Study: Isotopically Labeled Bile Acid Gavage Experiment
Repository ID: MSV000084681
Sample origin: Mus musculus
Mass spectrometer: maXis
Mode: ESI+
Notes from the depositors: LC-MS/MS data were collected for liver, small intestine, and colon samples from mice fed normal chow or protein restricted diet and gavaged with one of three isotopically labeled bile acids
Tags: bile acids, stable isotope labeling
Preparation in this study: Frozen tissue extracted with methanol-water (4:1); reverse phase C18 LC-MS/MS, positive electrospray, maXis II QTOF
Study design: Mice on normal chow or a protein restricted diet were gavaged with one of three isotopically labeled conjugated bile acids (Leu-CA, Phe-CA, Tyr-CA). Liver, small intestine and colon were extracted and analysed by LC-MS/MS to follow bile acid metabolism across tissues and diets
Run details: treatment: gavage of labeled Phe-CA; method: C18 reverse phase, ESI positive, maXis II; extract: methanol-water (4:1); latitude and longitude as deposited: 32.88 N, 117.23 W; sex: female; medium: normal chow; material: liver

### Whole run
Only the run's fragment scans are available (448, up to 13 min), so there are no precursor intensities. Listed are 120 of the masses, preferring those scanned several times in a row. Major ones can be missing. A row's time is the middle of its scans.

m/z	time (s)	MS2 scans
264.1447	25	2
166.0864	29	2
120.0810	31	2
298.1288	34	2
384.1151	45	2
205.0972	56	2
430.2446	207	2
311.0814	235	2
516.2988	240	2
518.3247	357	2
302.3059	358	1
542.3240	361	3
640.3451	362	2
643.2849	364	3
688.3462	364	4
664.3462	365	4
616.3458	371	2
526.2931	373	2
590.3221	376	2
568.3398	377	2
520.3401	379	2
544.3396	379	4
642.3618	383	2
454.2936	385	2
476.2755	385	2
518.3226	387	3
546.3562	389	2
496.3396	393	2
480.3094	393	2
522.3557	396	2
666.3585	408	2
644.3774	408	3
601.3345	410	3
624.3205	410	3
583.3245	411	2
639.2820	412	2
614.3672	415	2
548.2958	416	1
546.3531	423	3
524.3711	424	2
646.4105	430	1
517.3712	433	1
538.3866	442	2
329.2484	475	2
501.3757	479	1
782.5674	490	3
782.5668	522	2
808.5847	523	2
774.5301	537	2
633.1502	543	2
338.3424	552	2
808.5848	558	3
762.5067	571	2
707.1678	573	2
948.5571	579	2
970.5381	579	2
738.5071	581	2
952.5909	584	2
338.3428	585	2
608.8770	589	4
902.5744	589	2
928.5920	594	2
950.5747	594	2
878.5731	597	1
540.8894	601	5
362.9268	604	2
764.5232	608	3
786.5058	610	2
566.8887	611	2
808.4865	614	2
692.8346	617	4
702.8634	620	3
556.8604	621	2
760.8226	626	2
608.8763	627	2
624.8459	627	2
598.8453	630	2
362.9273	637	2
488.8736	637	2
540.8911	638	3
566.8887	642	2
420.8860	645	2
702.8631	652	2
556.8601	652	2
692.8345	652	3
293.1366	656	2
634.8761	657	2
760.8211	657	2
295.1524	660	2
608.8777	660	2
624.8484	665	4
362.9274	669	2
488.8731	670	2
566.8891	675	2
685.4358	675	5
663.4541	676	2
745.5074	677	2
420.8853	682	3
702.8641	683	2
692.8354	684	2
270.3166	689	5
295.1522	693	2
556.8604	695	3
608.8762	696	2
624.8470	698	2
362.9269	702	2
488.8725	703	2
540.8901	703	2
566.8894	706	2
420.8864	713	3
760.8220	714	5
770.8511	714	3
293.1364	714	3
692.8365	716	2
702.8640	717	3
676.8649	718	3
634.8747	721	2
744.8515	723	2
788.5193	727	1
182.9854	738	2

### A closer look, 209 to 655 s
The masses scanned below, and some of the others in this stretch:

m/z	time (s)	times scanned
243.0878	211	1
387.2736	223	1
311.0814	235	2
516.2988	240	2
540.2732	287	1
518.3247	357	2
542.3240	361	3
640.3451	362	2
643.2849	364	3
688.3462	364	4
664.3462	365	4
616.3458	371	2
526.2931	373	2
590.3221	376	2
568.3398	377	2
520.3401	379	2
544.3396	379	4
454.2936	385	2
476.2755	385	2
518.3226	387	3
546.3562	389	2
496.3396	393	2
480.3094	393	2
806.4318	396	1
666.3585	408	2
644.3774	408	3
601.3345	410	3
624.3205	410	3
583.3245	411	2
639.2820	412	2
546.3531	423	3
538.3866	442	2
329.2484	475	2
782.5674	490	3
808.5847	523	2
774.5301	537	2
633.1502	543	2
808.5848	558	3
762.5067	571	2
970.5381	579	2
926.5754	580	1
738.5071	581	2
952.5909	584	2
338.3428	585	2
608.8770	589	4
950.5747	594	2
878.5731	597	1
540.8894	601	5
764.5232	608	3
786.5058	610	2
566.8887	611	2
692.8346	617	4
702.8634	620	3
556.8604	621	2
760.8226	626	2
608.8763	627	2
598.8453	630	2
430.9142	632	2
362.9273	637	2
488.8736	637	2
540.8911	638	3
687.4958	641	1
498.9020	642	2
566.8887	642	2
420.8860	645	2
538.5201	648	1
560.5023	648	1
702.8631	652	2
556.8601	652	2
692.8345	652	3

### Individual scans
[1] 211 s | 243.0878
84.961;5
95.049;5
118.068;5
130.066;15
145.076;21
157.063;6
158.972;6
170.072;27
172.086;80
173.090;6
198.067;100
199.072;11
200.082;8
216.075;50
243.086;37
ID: Tentative composition C12H11N4O2+. The call may need more than this one scan. (p = 0.55).
Structure candidates for C12H10N4O2 [M+H]+, most likely first: lumichrome, Cc1cc2nc3[nH]c(=O)[nH]c(=O)c3nc2cc1C (0.40); not listed (0.60)

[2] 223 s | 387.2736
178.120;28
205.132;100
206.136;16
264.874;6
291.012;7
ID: Tentative composition C20H36N4NaO2+. (p = 0.78)

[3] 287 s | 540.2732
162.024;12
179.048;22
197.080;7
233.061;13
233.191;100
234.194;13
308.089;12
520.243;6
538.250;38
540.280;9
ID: Tentative composition C26H42N3O7S+. (p = 0.78) Class: Carboxylic acids and derivatives.

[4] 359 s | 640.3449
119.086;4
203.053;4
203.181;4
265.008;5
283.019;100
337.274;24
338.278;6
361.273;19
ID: Tentative composition C29H55NO12P+. A better scan would help confirm this.

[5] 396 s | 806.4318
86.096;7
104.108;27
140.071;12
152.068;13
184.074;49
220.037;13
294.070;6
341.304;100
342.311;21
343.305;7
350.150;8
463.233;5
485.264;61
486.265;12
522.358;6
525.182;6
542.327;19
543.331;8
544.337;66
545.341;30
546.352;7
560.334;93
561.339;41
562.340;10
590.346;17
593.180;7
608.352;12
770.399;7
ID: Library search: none. No confident formula. Small ions: 104.108 C5H14NO+, 86.096 C5H12N+. Possible markers: 104.108 (choline).

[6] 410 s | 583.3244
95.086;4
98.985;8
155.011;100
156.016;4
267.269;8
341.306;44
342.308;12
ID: Fragment formulas: 341.306 C21H41O3+, 267.269 C18H35O+, 155.011 C3H8O5P+, 98.985 H4O4P+. Likely the lipid LPI 18:0 (C27H53O12P, [M+H-H2O]+). (p = 0.79)

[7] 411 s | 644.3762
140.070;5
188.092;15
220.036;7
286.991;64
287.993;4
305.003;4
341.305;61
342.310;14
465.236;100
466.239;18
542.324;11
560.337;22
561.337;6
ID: The ion is C29H59NO12P+. A better scan would help confirm this.

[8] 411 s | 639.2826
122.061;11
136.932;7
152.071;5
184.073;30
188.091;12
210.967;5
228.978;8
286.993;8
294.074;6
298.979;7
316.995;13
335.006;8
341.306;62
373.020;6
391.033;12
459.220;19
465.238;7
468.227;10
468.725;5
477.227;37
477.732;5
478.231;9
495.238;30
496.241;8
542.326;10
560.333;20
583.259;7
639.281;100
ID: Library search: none. No confident formula. Neutral losses: C6H12O6 to 459.220. Small ions: 152.071 C8H10NO2+, 122.061 C7H8NO+.

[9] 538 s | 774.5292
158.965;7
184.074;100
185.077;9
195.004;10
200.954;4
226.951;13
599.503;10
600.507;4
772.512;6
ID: Fragment formulas: 599.503 C39H67O4+, 184.074 C5H15NO4P+. Likely the lipid PS 35:2 (C41H76NO10P, [M+H]+). (p = 0.76)

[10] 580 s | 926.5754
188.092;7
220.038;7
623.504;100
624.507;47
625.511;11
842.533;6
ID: Assigned ions: 220.038 C7H11NO5P+, 188.092 C8H14NO4+. Tentatively CCC=CCC=CCC=CCC=CCC=CCC=CCCC(=O)OC(COC(=O)CCCCCCCCCCCCCCC)COP(=O)(O)OCCNCC1(O)OCC(O)C(O)C1O or a related isomer (C49H84NO13P, [M+H]+). (p = 0.57)

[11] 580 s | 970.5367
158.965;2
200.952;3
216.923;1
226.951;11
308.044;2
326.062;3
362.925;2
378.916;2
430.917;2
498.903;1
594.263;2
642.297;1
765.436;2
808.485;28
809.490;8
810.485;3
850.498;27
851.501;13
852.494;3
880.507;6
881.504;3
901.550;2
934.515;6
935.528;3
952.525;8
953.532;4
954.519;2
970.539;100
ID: Comes out with scan 10, and together they fit one molecule, C49H84NO13P, as [M+H]+ there and [M+2Na-H]+ here. From this scan alone: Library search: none. No confident formula. Neutral losses: 2 H2O to 934.515, C6H10O5 to 808.485.

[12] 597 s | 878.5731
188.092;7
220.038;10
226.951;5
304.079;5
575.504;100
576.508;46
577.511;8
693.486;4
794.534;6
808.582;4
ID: Peaks explained: 794.534 C44H77NO9P+, 575.504 C37H67O4+, 220.038 C7H11NO5P+, 188.092 C8H14NO4+. Tentatively CCCCCC=CCC=CCCCCCCCC(=O)OC(COC(=O)CCCCCCCCCCCCCCC)COP(=O)(O)OCCNCC1(O)OCC(O)C(O)C1O or a related isomer (C45H84NO13P, [M+H]+). (p = 0.59) Class: Glycerophospholipids.

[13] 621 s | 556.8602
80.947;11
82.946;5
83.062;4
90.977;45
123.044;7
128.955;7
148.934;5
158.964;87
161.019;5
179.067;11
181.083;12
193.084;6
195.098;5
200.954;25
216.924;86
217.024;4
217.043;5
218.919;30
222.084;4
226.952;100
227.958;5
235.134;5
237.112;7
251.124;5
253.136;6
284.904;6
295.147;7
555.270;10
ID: Reads as inorganic or metal-containing ion. (p = 0.80)

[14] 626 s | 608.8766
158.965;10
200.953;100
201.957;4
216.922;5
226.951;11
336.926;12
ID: Reads as inorganic or metal-containing ion. (p = 0.80)

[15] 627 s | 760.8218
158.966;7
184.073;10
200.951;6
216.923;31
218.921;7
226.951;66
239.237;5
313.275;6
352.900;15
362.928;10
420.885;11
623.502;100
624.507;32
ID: Reads as salt cluster ion (C10H10O20ClNa12+). (p = 0.56)

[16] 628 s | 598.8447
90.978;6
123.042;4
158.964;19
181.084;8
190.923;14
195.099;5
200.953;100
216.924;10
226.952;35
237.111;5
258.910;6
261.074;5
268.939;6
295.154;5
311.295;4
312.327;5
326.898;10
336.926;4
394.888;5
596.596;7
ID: Reads as inorganic or metal-containing ion. (p = 0.80)

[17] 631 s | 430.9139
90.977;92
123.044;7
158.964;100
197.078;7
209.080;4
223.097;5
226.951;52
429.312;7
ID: Reads as salt cluster ion. (p = 0.84)

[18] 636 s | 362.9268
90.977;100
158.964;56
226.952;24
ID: Reads as salt cluster ion. (p = 0.80)

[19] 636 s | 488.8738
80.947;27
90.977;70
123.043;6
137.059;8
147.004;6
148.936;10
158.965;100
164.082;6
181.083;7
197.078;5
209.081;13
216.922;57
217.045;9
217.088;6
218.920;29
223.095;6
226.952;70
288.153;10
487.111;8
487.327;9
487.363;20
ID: Reads as inorganic or metal-containing ion. (p = 0.80)

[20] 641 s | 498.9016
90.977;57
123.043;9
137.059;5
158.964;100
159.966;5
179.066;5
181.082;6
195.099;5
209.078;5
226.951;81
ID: Reads as salt cluster ion. (p = 0.64)

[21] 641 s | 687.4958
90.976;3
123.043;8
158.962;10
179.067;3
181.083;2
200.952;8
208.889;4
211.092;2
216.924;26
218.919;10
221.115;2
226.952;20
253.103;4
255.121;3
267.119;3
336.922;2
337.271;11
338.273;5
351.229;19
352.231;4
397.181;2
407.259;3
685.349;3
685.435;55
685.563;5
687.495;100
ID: Assigned ions: 351.229 C22H32NaO2+, 255.121 C11H20NaO5+, 253.103 C20H13+, 123.043 C5H8NaO2+. Tentative composition C43H68NaO5+.

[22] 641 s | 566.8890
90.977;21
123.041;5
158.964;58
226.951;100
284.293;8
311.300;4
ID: Reads as salt cluster ion. (p = 0.80)

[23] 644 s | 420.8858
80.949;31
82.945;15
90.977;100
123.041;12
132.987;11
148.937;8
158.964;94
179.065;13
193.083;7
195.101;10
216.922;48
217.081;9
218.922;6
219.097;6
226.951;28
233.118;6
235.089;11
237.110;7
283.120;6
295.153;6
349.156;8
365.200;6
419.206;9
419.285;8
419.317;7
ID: Reads as inorganic or metal-containing ion. (p = 0.80)

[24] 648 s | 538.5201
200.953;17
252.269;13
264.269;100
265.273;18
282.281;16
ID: Fragments: 282.281 C18H36NO+, 264.269 C18H34N+, 252.269 C17H34N+. The fragments point to ceramide: Cer 18:1;O2/16:0, C34H67NO3, [M+H]+.

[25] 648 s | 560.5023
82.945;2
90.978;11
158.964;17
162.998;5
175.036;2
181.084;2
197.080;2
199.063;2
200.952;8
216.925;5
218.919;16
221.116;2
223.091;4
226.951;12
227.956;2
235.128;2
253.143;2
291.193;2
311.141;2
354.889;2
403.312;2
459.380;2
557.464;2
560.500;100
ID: Comes out with scan 24, and the two masses fit one molecule, C34H67NO3, as [M+H]+ there and [M+Na]+ here. The ion is then C34H67NNaO3+.

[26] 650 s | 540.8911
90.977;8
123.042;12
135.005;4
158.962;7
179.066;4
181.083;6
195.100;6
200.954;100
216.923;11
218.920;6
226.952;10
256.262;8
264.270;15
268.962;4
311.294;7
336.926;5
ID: Reads as inorganic or metal-containing ion. (p = 0.80)

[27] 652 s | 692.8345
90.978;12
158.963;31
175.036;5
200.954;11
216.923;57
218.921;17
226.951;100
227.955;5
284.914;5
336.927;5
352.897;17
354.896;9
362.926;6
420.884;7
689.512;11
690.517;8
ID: Reads as inorganic or metal-containing ion. (p = 0.80)

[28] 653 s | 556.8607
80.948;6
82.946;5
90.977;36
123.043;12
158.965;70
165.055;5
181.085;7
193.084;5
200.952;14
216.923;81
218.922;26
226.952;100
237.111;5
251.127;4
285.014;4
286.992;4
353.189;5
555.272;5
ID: Reads as inorganic or metal-containing ion. (p = 0.80)

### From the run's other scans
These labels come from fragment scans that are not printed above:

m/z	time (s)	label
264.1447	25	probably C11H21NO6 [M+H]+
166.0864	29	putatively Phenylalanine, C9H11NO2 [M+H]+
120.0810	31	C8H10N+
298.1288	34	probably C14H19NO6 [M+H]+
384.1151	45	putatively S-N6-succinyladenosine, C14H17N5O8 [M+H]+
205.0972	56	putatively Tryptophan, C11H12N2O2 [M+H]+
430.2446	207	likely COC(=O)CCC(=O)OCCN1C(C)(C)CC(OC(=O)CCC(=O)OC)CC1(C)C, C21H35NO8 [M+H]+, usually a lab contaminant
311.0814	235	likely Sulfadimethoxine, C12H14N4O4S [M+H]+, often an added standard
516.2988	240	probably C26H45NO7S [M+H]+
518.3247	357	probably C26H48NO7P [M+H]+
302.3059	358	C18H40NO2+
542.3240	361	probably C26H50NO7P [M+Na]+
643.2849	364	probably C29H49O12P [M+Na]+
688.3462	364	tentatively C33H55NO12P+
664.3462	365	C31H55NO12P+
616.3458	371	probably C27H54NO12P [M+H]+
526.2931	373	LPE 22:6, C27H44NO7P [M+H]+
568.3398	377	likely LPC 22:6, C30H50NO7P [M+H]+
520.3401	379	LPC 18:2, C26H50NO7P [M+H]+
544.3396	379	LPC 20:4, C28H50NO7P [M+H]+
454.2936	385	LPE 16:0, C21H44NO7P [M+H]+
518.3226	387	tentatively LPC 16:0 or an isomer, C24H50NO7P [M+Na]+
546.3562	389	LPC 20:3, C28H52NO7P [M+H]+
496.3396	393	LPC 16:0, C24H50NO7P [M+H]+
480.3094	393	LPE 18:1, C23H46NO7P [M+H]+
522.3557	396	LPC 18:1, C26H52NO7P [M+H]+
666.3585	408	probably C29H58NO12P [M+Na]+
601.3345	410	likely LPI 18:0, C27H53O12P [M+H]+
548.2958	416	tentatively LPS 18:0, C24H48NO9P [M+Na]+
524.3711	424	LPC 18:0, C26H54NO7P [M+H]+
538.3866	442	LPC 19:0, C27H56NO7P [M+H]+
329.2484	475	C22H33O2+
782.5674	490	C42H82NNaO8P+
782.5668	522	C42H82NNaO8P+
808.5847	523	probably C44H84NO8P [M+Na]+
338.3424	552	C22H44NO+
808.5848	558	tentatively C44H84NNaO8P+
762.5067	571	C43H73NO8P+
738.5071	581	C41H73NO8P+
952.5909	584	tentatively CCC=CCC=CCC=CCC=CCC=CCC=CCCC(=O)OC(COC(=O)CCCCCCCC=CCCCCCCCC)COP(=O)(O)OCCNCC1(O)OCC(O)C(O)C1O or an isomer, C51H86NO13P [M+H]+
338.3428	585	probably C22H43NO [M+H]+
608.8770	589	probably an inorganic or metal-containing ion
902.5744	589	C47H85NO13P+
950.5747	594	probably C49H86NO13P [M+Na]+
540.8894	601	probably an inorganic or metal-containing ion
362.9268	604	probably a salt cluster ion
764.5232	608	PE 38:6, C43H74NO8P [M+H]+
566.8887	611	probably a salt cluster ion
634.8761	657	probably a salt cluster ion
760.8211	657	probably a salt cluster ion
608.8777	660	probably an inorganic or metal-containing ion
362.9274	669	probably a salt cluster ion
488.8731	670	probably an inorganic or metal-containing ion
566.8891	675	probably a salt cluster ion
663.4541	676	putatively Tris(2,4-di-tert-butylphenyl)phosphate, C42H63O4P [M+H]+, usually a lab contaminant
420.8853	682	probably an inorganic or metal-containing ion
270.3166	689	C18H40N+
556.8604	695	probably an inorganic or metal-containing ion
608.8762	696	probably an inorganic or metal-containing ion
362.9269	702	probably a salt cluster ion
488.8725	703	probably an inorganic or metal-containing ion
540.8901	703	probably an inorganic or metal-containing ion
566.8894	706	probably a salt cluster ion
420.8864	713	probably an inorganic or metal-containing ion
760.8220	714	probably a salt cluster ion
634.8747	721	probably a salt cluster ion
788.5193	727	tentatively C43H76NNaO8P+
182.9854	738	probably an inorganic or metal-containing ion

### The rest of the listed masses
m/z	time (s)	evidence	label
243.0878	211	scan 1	tentatively C12H11N4O2+
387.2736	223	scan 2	tentatively C20H36N4NaO2+
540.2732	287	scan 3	tentatively C26H42N3O7S+
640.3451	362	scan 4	tentatively C29H55NO12P+
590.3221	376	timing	probably [M+Na]+ of the molecule that gives 568.3398 (likely LPC 22:6)
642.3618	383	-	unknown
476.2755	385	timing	probably [M+Na]+ of the molecule that gives 454.2936 (LPE 16:0)
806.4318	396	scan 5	unknown
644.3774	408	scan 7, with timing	probably [M+H]+ of the molecule that gives 666.3585 (C29H58NO12P)
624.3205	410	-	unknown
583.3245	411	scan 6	likely LPI 18:0, C27H53O12P [M+H-H2O]+
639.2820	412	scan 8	unknown
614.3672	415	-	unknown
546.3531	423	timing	probably [M+Na]+ of the molecule that gives 524.3711 (LPC 18:0)
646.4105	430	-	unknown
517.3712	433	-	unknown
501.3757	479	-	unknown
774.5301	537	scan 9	likely PS 35:2, C41H76NO10P [M+H]+
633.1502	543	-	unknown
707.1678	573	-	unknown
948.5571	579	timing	probably [M+Na]+ of the molecule that gives 926.5754 (C49H84NO13P)
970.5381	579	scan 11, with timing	probably [M+2Na-H]+ of the molecule that gives 926.5754 (C49H84NO13P)
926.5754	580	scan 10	tentatively CCC=CCC=CCC=CCC=CCC=CCC=CCCC(=O)OC(COC(=O)CCCCCCCCCCCCCCC)COP(=O)(O)OCCNCC1(O)OCC(O)C(O)C1O or an isomer, C49H84NO13P [M+H]+
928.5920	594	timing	probably [M+H]+ of the molecule that gives 950.5747 (C49H86NO13P)
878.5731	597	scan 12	tentatively CCCCCC=CCC=CCCCCCCCC(=O)OC(COC(=O)CCCCCCCCCCCCCCC)COP(=O)(O)OCCNCC1(O)OCC(O)C(O)C1O or an isomer, C45H84NO13P [M+H]+
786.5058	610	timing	probably [M+Na]+ of the molecule that gives 764.5232 (PE 38:6)
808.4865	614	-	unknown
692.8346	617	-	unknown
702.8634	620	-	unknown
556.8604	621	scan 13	probably an inorganic or metal-containing ion
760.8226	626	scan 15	probably a salt cluster ion
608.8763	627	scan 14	probably an inorganic or metal-containing ion
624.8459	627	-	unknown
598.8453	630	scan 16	probably an inorganic or metal-containing ion
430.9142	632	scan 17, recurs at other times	probably a salt cluster ion (perhaps background, or a peak's tail)
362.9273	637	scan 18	probably a salt cluster ion
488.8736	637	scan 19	probably an inorganic or metal-containing ion
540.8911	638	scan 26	probably an inorganic or metal-containing ion
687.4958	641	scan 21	tentatively C43H68NaO5+
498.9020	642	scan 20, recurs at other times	probably a salt cluster ion (perhaps background, or a peak's tail)
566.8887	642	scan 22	probably a salt cluster ion
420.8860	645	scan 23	probably an inorganic or metal-containing ion
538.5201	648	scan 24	Cer 18:1;O2/16:0, C34H67NO3 [M+H]+
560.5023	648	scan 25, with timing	probably [M+Na]+ of the molecule that gives 538.5201 (Cer 18:1;O2/16:0)
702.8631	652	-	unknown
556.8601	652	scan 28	probably an inorganic or metal-containing ion
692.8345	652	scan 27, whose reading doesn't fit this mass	unknown
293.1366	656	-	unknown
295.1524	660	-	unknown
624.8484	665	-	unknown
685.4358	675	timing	probably [M+Na]+ of the molecule that gives 663.4541 (putatively Tris(2,4-di-tert-butylphenyl)phosphate), usually a lab contaminant
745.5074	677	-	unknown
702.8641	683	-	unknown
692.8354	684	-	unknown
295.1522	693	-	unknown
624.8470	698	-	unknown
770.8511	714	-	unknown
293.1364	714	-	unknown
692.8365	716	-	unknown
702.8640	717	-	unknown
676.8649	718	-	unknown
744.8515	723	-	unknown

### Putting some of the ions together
- At 377 s, 2 masses probably come from one molecule, likely LPC 22:6 (C30H50NO7P): 568.3398 [M+H]+ and 590.3221 [M+Na]+.
- At 385 s, 2 masses probably come from one molecule, LPE 16:0 (C21H44NO7P): 454.2936 [M+H]+ and 476.2755 [M+Na]+.
- At 408 s, 2 masses probably come from one molecule, C29H58NO12P: 666.3585 [M+Na]+ and 644.3774 [M+H]+.
- At 424 s, 2 masses probably come from one molecule, LPC 18:0 (C26H54NO7P): 524.3711 [M+H]+ and 546.3531 [M+Na]+.
- At 580 s, 3 masses probably come from one molecule, tentatively CCC=CCC=CCC=CCC=CCC=CCC=CCCC(=O)OC(COC(=O)CCCCCCCCCCCCCCC)COP(=O)(O)OCCNCC1(O)OCC(O)C(O)C1O or an isomer (C49H84NO13P): 926.5754 [M+H]+, 948.5571 [M+Na]+ and 970.5381 [M+2Na-H]+.
- At 594 s, 2 masses probably come from one molecule, C49H86NO13P: 950.5747 [M+Na]+ and 928.5920 [M+H]+.
- At 608 s, 2 masses probably come from one molecule, PE 38:6 (C43H74NO8P): 764.5232 [M+H]+ and 786.5058 [M+Na]+.
- At 648 s, 2 masses probably come from one molecule, Cer 18:1;O2/16:0 (C34H67NO3): 538.5201 [M+H]+ and 560.5023 [M+Na]+.
- At 676 s, 2 masses probably come from one molecule, putatively Tris(2,4-di-tert-butylphenyl)phosphate (C42H63O4P), usually a lab contaminant: 663.4541 [M+H]+ and 685.4358 [M+Na]+.